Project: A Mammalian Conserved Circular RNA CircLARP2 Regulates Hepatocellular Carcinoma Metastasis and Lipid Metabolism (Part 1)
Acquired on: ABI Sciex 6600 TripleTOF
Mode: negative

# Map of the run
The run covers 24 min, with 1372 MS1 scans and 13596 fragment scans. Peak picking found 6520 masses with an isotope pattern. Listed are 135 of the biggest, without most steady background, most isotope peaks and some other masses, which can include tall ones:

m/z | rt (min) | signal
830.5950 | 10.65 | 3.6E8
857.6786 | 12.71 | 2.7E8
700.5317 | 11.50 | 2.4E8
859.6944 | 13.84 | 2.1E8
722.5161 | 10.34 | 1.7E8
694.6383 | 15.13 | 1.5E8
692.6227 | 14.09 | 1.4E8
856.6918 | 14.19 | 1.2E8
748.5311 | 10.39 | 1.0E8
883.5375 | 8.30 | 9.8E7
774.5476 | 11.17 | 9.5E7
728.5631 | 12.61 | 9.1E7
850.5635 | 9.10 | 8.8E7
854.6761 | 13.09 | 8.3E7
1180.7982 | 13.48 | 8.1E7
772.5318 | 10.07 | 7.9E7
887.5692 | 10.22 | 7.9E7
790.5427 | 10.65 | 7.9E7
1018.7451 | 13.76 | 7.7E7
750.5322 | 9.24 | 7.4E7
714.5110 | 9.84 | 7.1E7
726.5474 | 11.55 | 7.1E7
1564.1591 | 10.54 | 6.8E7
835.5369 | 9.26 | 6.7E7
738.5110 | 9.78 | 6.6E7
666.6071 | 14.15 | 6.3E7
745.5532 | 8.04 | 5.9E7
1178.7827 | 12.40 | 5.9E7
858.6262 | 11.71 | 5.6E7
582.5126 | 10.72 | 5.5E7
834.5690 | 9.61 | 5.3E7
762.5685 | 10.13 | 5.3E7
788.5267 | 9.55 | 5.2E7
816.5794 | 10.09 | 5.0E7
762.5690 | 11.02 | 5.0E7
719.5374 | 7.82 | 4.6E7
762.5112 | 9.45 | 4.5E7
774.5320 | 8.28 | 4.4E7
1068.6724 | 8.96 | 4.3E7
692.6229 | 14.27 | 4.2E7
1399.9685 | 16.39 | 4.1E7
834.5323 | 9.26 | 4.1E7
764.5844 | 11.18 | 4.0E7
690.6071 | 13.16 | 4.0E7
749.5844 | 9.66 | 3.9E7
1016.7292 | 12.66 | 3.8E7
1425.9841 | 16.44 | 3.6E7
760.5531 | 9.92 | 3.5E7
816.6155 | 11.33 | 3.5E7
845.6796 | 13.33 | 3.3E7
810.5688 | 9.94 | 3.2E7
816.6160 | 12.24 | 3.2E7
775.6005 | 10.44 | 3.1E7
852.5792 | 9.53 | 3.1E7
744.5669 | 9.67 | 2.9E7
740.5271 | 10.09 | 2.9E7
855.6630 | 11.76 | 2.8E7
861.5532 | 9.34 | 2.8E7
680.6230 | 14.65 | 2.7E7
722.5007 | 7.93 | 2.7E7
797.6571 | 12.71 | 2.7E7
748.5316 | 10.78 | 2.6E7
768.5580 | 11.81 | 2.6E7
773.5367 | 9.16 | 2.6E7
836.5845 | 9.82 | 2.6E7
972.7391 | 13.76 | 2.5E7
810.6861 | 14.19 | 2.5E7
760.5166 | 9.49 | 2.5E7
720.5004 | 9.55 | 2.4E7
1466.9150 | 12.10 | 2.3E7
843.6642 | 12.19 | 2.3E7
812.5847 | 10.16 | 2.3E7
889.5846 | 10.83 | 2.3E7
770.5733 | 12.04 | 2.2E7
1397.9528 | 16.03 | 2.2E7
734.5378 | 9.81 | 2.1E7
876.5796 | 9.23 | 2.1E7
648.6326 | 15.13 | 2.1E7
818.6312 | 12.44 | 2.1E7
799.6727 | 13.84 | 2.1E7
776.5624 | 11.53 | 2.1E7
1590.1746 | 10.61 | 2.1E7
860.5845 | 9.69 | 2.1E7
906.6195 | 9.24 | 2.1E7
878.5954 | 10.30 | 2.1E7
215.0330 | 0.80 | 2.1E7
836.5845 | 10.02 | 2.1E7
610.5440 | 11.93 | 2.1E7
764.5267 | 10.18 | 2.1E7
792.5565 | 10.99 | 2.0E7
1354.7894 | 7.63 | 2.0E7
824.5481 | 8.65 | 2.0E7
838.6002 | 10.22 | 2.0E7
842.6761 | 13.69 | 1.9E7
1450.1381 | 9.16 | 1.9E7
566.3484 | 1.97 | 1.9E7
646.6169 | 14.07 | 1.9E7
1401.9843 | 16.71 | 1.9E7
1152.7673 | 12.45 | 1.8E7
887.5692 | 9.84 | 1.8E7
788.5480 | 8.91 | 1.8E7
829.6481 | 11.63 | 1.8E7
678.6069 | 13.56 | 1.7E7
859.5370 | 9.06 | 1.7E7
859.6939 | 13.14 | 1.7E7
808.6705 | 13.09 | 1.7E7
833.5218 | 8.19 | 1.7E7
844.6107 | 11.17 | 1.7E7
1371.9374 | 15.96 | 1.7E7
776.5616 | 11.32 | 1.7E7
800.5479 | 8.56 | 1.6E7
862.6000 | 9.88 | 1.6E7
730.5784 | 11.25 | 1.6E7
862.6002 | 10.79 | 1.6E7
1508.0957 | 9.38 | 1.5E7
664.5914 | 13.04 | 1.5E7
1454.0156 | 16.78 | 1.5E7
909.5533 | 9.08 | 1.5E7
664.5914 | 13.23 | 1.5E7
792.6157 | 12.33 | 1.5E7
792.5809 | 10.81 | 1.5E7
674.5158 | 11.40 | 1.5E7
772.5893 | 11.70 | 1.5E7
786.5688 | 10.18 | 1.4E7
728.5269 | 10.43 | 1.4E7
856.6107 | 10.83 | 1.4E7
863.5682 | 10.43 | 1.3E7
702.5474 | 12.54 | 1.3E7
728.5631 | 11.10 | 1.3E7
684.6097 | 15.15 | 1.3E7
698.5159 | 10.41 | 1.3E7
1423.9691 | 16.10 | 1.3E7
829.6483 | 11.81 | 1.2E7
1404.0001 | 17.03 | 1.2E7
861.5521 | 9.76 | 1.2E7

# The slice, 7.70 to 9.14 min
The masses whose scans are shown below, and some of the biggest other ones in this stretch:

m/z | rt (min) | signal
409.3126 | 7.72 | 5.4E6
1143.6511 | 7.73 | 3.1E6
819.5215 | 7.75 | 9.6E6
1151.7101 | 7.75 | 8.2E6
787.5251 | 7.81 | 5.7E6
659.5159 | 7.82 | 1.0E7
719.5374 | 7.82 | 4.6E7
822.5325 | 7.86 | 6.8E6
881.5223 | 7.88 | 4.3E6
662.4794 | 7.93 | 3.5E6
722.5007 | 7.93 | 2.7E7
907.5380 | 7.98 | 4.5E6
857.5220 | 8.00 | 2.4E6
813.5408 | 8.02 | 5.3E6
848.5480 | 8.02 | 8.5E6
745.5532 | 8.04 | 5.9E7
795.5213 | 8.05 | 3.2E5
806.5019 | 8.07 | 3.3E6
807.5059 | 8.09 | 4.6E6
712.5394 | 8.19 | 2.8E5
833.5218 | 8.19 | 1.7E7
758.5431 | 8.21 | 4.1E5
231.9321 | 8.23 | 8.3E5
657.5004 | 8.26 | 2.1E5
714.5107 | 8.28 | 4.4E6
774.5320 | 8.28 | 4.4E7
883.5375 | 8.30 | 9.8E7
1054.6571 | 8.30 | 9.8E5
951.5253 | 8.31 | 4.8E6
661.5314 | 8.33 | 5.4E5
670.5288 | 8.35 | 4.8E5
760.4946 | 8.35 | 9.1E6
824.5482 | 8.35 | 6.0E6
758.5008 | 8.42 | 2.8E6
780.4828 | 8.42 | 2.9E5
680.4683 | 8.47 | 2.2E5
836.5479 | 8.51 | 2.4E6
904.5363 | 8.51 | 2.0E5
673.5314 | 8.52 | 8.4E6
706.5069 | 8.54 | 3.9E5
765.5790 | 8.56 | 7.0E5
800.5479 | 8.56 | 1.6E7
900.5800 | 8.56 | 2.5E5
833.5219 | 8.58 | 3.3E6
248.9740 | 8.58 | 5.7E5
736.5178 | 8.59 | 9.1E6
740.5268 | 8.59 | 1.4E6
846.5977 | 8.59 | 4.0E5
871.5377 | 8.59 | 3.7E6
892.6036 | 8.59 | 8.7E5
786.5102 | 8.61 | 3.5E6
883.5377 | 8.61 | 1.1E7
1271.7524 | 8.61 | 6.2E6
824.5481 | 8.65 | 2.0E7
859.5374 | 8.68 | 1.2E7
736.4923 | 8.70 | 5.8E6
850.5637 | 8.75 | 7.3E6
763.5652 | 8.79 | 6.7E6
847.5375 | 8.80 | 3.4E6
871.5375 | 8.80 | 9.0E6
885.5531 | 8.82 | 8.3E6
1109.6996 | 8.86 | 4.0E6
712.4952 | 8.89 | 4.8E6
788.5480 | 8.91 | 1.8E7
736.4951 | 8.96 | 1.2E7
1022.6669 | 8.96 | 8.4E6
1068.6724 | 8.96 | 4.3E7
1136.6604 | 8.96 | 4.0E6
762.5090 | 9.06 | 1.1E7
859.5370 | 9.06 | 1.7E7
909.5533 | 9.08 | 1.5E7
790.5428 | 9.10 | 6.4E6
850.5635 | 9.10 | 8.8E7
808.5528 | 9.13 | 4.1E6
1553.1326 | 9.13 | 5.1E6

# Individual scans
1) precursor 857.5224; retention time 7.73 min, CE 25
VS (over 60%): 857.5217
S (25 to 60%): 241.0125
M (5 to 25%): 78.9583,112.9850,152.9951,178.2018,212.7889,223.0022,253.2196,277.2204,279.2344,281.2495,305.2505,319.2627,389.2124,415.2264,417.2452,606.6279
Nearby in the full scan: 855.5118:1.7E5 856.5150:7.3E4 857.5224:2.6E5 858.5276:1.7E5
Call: Assigned product ions: 279.2344 C18H31O2-, 241.0125 C6H10O8P-. PI 36:4, C45H79O13P, [M-H]-; phosphatidylinositol by its class-specific fragments.

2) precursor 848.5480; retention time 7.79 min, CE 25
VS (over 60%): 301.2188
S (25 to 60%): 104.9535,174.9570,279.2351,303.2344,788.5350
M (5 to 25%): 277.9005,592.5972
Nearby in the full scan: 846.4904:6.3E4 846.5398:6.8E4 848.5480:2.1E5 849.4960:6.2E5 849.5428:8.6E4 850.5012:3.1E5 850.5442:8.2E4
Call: Assigned product ions: 303.2344 C20H31O2-, 301.2188 C20H29O2-. C47H79NO10P-; most likely C46H78NO8P as [M+HCOO]-. No structure assigned. (p = 0.95)

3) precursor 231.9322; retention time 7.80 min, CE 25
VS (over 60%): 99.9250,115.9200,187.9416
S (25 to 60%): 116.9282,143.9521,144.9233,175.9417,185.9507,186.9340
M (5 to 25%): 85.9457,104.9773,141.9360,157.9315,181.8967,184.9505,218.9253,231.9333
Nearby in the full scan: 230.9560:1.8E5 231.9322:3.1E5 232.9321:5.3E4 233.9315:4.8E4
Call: Likely inorganic or metal-containing ion. (p = 0.80)

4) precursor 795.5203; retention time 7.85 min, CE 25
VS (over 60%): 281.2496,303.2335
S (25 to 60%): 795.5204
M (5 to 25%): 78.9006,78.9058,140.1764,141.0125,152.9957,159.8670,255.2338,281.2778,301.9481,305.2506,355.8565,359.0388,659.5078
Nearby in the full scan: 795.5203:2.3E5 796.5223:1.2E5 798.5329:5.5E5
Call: Fragments: 305.2506 C20H33O2-, 303.2335 C20H31O2-, 281.2496 C18H33O2-, 255.2338 C16H31O2-, 152.9957 C3H6O5P-. Fragments are those of a phosphatidylglycerol (or its isomer BMP). Mass fits PG 18:1_20:4, C44H77O10P, as [M-H]-.

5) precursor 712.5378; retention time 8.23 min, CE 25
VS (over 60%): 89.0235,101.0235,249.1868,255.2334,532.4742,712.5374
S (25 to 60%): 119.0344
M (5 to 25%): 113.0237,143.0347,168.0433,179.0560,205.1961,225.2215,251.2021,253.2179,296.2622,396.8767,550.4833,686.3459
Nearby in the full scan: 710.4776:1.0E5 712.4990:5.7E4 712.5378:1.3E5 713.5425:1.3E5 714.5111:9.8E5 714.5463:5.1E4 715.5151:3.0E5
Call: Neutral losses: C6H10O5 to 550.4833, C6H12O6 to 532.4742.

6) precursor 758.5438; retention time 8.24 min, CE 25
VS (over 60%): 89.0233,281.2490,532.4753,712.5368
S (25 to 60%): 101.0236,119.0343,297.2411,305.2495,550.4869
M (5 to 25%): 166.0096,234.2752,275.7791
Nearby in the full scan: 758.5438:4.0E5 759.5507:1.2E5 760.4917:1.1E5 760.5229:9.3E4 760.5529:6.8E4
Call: Peaks explained: 532.4753 C34H62NO3-, 305.2495 C20H33O2-, 281.2490 C18H33O2-. Ion formula C41H76NO11-; adduct and structure open.

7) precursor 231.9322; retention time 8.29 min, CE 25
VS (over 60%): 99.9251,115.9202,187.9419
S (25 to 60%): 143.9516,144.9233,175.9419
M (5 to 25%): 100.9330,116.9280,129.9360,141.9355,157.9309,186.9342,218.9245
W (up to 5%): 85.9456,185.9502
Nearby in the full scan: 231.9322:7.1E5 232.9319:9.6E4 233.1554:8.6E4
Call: Likely inorganic or metal-containing ion. (p = 0.80)

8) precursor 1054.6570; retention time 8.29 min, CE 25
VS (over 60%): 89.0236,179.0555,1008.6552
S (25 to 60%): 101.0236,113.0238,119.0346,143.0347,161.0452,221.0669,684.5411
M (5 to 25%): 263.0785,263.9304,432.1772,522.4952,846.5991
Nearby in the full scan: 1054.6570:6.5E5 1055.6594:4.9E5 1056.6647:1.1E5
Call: Fragment formulas: 221.0669 C8H13O7-, 161.0452 C6H9O5-, 143.0347 C6H7O4-. Ion formula C52H96NO20-; adduct and structure open.

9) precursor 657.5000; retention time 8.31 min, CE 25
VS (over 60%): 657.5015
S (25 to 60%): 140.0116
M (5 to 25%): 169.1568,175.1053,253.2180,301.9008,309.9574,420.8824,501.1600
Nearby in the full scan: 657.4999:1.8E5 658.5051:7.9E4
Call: Fragment formulas: 253.2180 C16H29O2-, 140.0116 C2H7NO4P-. A weak lead: PE-Cer 34:2;O2, C36H71N2O6P, [M-H]-.

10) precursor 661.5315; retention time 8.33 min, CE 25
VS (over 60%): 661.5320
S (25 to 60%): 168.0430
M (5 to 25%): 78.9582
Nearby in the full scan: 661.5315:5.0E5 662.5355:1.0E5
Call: A weak lead: SM 31:0;O2, C36H75N2O6P, [M-H]-. (p = 0.61)

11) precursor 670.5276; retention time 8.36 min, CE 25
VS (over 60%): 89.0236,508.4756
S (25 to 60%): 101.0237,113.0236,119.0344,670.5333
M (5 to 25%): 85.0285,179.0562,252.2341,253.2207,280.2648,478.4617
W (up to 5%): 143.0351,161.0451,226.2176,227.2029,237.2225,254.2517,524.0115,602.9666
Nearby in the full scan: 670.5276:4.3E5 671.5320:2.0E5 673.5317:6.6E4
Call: Fragment formulas: 508.4756 C32H62NO3-, 280.2648 C18H34NO-, 252.2341 C16H30NO-, 179.0562 C6H11O6-, 143.0351 C6H7O4-, 119.0344 C4H7O4-. C38H72NO8-; most likely C38H73NO8 as [M-H]-. No structure assigned.

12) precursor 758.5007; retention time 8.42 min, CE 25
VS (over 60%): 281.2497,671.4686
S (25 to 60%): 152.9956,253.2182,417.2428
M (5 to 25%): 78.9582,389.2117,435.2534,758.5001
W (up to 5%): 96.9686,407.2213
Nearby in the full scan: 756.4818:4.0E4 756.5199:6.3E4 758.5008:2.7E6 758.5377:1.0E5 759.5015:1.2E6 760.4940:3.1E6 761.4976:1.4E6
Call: Assigned ions: 671.4686 C37H68O8P-, 417.2428 C21H38O6P-, 281.2497 C18H33O2-. The fragments point to phosphatidylserine: PS 16:1_18:1, C40H74NO10P, [M-H]-. Chain lengths come from the fragments; sn-positions and double-bond positions are open.

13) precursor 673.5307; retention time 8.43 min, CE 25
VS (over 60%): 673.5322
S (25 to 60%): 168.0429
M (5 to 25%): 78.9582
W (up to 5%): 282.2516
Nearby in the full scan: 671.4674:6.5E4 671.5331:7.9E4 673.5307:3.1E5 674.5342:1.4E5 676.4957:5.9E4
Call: C37H74N2O6P-; most likely C37H75N2O6P as [M-H]-. No structure assigned. (p = 0.91)

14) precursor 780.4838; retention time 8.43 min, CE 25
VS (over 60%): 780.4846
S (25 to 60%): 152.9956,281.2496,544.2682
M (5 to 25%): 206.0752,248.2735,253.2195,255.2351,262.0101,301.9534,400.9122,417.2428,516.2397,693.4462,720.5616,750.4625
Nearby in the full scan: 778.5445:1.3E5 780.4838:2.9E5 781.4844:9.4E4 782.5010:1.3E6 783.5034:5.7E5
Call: Appears at about the same time as scan 12, and together they fit one molecule, C40H74NO10P, as [M-H]- there and [M+Na-2H]- here. Probably PS 34:2, C40H74NO10P, as [M+Na-2H]-. This ion alone may not settle the call. (p = 0.84)

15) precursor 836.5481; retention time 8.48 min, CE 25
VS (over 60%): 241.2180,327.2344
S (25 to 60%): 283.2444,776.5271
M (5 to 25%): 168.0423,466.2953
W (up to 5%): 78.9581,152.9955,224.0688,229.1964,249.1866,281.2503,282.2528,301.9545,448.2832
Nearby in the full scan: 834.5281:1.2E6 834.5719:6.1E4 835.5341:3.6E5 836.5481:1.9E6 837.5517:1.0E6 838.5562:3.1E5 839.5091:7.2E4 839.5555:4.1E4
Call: Lipid: PC 15:0_22:6 (C45H78NO8P, [M+HCOO]-).

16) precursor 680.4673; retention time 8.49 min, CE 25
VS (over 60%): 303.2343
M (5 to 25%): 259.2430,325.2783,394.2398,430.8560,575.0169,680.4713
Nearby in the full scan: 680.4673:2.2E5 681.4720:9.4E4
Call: Tentative composition C38H67NO7P-.

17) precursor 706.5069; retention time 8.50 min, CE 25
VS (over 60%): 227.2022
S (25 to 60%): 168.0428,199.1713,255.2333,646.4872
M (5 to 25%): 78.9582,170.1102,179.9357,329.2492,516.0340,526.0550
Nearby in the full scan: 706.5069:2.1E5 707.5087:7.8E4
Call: Formula candidates: C44H68NO6- 0.22.

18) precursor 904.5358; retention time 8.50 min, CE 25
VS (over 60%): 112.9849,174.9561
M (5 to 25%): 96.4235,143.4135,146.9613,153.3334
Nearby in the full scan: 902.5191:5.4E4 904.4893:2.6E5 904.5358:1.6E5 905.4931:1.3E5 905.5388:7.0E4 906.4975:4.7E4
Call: Elutes with scan 15, and the two masses fit one molecule, C45H78NO8P, as [M+HCOO]- there and [M+HCOO+HCOONa]- here. So this ion is probably C47H80NNaO12P-.

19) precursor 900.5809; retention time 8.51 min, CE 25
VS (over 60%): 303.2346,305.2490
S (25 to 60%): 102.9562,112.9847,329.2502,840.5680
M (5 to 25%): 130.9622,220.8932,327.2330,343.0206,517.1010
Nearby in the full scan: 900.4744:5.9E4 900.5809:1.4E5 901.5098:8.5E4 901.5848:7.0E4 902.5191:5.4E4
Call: Peaks explained: 329.2502 C22H33O2-, 305.2490 C20H33O2-, 303.2346 C20H31O2-. Tentative composition C51H83NO10P-.

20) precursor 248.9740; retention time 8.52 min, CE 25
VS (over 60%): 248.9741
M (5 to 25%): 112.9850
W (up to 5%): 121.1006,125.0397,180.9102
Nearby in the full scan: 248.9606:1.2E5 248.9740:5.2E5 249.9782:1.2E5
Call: Likely inorganic or metal-containing ion. (p = 0.65)

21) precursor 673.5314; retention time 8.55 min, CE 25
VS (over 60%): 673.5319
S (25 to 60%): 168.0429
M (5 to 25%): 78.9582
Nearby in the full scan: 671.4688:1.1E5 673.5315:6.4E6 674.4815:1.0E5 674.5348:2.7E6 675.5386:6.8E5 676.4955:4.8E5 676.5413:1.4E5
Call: C37H74N2O6P-; most likely C37H75N2O6P as [M-H]-. No structure assigned. (p = 0.83)

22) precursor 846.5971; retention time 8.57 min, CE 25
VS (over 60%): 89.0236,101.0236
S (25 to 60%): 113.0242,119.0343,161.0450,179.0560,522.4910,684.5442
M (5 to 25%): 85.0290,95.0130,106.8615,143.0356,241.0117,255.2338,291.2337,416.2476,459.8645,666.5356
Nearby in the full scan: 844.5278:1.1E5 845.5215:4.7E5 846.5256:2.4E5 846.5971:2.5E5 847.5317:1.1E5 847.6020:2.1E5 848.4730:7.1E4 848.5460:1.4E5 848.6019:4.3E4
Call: Fragments: 522.4910 C33H64NO3-, 179.0560 C6H11O6-, 113.0242 C5H5O3-. Ion formula C45H84NO13-; adduct and structure open.

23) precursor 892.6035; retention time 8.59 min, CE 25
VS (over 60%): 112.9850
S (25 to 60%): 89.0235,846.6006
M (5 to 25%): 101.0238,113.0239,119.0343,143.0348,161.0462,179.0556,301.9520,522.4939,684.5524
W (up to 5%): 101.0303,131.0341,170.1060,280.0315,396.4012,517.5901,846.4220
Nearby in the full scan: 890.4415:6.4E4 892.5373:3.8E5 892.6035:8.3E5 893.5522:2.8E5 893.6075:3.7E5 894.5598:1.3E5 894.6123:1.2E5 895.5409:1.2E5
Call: Assigned ions: 161.0462 C6H9O5-, 113.0239 C5H5O3-, 101.0238 C4H5O3-. Ion formula C46H86NO15-; adduct and structure open.

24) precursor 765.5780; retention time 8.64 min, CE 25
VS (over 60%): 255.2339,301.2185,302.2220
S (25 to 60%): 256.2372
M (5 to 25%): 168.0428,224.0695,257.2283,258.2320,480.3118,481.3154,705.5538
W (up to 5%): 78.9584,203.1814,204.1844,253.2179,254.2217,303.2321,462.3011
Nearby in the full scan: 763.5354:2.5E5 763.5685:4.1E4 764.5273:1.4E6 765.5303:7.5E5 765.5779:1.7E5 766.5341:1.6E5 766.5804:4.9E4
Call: Probably SM 34:0;O3, C39H81N2O7P, as [M+HCOO]-. A better scan would help confirm this. (p = 0.82) The spectrum may be mixed.

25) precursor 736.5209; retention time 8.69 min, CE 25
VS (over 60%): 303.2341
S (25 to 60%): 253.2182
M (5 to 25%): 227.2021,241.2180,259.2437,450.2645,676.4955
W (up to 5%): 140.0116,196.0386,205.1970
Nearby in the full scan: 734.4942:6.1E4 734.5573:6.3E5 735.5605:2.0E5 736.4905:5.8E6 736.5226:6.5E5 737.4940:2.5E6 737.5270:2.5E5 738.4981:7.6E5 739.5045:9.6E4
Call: Formula candidates: C45H70NO7- 0.20. The spectrum may be mixed.

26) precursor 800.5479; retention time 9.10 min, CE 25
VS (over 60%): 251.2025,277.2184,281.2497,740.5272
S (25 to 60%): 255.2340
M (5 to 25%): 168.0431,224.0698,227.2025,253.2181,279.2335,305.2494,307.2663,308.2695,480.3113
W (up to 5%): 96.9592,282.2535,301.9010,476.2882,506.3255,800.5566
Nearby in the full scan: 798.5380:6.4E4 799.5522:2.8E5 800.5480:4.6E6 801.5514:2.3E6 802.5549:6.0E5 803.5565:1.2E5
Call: Assigned ions: 281.2497 C18H33O2-, 277.2184 C18H29O2-, 251.2025 C16H27O2-. Lipid: PC 34:3 (C42H78NO8P, [M+HCOO]-).

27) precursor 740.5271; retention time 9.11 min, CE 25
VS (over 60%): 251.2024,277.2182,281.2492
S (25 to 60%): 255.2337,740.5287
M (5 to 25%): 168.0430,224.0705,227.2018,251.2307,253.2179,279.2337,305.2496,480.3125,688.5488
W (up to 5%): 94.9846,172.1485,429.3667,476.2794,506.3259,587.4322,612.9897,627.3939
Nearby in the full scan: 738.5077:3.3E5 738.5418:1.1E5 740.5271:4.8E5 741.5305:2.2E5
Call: Appears at about the same time as scan 26, which has this ion among its fragments, so it may be a piece broken off in the ion source. Without that clue: Fragments: 281.2492 C18H33O2-, 277.2182 C18H29O2-. Ion formula C41H75NO8P-; adduct and structure open. (p = 1.00)

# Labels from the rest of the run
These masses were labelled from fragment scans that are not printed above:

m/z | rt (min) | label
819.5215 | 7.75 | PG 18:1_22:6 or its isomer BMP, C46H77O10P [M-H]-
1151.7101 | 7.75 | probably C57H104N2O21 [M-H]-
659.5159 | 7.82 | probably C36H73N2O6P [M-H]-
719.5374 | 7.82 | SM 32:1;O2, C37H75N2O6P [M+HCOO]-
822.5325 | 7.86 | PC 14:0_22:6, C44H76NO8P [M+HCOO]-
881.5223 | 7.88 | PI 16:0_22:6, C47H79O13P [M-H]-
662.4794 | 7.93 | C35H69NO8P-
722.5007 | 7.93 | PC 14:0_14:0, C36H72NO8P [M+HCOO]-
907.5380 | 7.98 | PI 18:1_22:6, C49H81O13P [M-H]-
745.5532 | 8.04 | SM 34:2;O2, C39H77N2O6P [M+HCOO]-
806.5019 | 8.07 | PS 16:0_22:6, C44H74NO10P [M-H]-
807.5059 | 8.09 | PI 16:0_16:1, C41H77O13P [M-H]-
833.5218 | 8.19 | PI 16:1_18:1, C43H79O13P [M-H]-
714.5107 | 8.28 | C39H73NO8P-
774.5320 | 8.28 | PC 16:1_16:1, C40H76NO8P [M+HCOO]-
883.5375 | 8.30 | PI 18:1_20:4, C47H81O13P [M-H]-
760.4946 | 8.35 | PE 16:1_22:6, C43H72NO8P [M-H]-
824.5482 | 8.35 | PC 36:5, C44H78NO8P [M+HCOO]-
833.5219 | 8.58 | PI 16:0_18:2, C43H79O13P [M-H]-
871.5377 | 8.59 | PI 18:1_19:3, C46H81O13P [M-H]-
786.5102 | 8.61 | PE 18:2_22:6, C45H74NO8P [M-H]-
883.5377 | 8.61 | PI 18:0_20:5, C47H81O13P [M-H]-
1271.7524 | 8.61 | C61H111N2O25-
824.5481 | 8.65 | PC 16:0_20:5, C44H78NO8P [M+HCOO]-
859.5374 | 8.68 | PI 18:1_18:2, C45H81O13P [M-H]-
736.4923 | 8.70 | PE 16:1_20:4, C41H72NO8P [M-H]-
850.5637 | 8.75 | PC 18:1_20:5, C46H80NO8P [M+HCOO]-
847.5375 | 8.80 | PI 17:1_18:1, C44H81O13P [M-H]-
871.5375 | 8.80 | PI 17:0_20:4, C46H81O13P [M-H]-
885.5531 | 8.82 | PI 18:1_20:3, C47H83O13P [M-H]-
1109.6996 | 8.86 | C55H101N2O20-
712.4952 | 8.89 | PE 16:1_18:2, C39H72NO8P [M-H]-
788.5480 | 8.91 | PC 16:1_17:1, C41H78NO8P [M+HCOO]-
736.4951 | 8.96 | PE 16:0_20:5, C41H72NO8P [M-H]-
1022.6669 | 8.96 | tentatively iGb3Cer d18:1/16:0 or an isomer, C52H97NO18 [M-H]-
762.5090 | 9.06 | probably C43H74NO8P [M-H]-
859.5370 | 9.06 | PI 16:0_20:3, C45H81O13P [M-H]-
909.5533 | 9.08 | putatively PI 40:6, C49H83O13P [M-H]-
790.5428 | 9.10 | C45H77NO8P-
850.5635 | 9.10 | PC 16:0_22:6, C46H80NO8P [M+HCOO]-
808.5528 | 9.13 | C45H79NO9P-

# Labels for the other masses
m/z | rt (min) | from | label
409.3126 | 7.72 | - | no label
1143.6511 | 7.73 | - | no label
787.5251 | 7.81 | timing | probably [M+HCOO+HCOONa]- of the molecule that gives 719.5374 (SM 32:1;O2)
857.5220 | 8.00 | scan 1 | PI 36:4, C45H79O13P [M-H]-
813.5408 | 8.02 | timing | probably [M+HCOO+HCOONa]- of the molecule that gives 745.5532 (SM 34:2;O2)
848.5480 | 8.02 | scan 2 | probably C46H78NO8P [M+HCOO]-
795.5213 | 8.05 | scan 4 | PG 18:1_20:4 or its isomer BMP, C44H77O10P [M-H]-
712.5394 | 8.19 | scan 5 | no label
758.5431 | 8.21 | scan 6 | probably C41H76NO11-
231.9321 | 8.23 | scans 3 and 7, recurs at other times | probably an inorganic or metal-containing ion (perhaps background, or a peak's tail)
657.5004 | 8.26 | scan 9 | tentatively PE-Cer 34:2;O2, C36H71N2O6P [M-H]-
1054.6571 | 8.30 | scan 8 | probably C52H96NO20-
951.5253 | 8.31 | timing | probably [M-H+HCOONa]- of the molecule that gives 883.5375 (PI 18:1_20:4)
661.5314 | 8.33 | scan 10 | tentatively SM 31:0;O2, C36H75N2O6P [M-H]-
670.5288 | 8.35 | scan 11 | probably C38H73NO8 [M-H]-
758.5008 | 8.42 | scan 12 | PS 16:1_18:1, C40H74NO10P [M-H]-
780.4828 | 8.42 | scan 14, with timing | probably [M+Na-2H]- of the molecule that gives 758.5008 (PS 16:1_18:1)
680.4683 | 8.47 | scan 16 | tentatively C38H67NO7P-
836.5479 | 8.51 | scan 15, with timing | PC 15:0_22:6, C45H78NO8P [M+HCOO]-, though it may just be [M-H+CH3COONa]- of the molecule that gives 800.5479 (PC 34:3)
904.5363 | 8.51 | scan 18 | tentatively C47H80NNaO12P- (the spectrum may be mixed)
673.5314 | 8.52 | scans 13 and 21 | probably C37H75N2O6P [M-H]-
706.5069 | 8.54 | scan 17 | no label
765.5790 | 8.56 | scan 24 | likely SM 34:0;O3, C39H81N2O7P [M+HCOO]- (the spectrum may be mixed)
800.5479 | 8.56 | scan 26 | PC 34:3, C42H78NO8P [M+HCOO]-
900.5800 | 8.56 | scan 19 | tentatively C51H83NO10P-
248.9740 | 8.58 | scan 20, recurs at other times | probably an inorganic or metal-containing ion (perhaps background, or a peak's tail)
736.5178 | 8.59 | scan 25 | no label
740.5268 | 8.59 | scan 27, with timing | C41H75NO8P-, probably an in-source fragment of the molecule that gives 800.5479 (PC 34:3)
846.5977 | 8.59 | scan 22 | probably C45H84NO13-
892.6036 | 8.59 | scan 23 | probably C46H86NO15-
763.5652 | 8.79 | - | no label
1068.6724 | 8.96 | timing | probably [M+HCOO]- of the molecule that gives 1022.6669 (tentatively iGb3Cer d18:1/16:0 or an isomer)
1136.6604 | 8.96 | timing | probably [M+CF3COO]- of the molecule that gives 1022.6669 (tentatively iGb3Cer d18:1/16:0 or an isomer)
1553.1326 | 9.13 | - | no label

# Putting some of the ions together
- At 7.82 min, 2 masses probably come from one molecule, SM 32:1;O2 (C37H75N2O6P): 719.5374 [M+HCOO]- and 787.5251 [M+HCOO+HCOONa]-.
- At 8.04 min, 2 masses probably come from one molecule, SM 34:2;O2 (C39H77N2O6P): 745.5532 [M+HCOO]- and 813.5408 [M+HCOO+HCOONa]-.
- At 8.30 min, 2 masses probably come from one molecule, PI 18:1_20:4 (C47H81O13P): 883.5375 [M-H]- and 951.5253 [M-H+HCOONa]-.
- At 8.42 min, 2 masses probably come from one molecule, PS 16:1_18:1 (C40H74NO10P): 758.5008 [M-H]- and 780.4828 [M+Na-2H]-.
- At 8.56 min, 2 masses probably come from one molecule, PC 34:3 (C42H78NO8P): 800.5479 [M+HCOO]- and 740.5268 fragment.
- At 8.96 min, 3 masses probably come from one molecule, tentatively iGb3Cer d18:1/16:0 or an isomer (C52H97NO18): 1022.6669 [M-H]-, 1068.6724 [M+HCOO]- and 1136.6604 [M+CF3COO]-.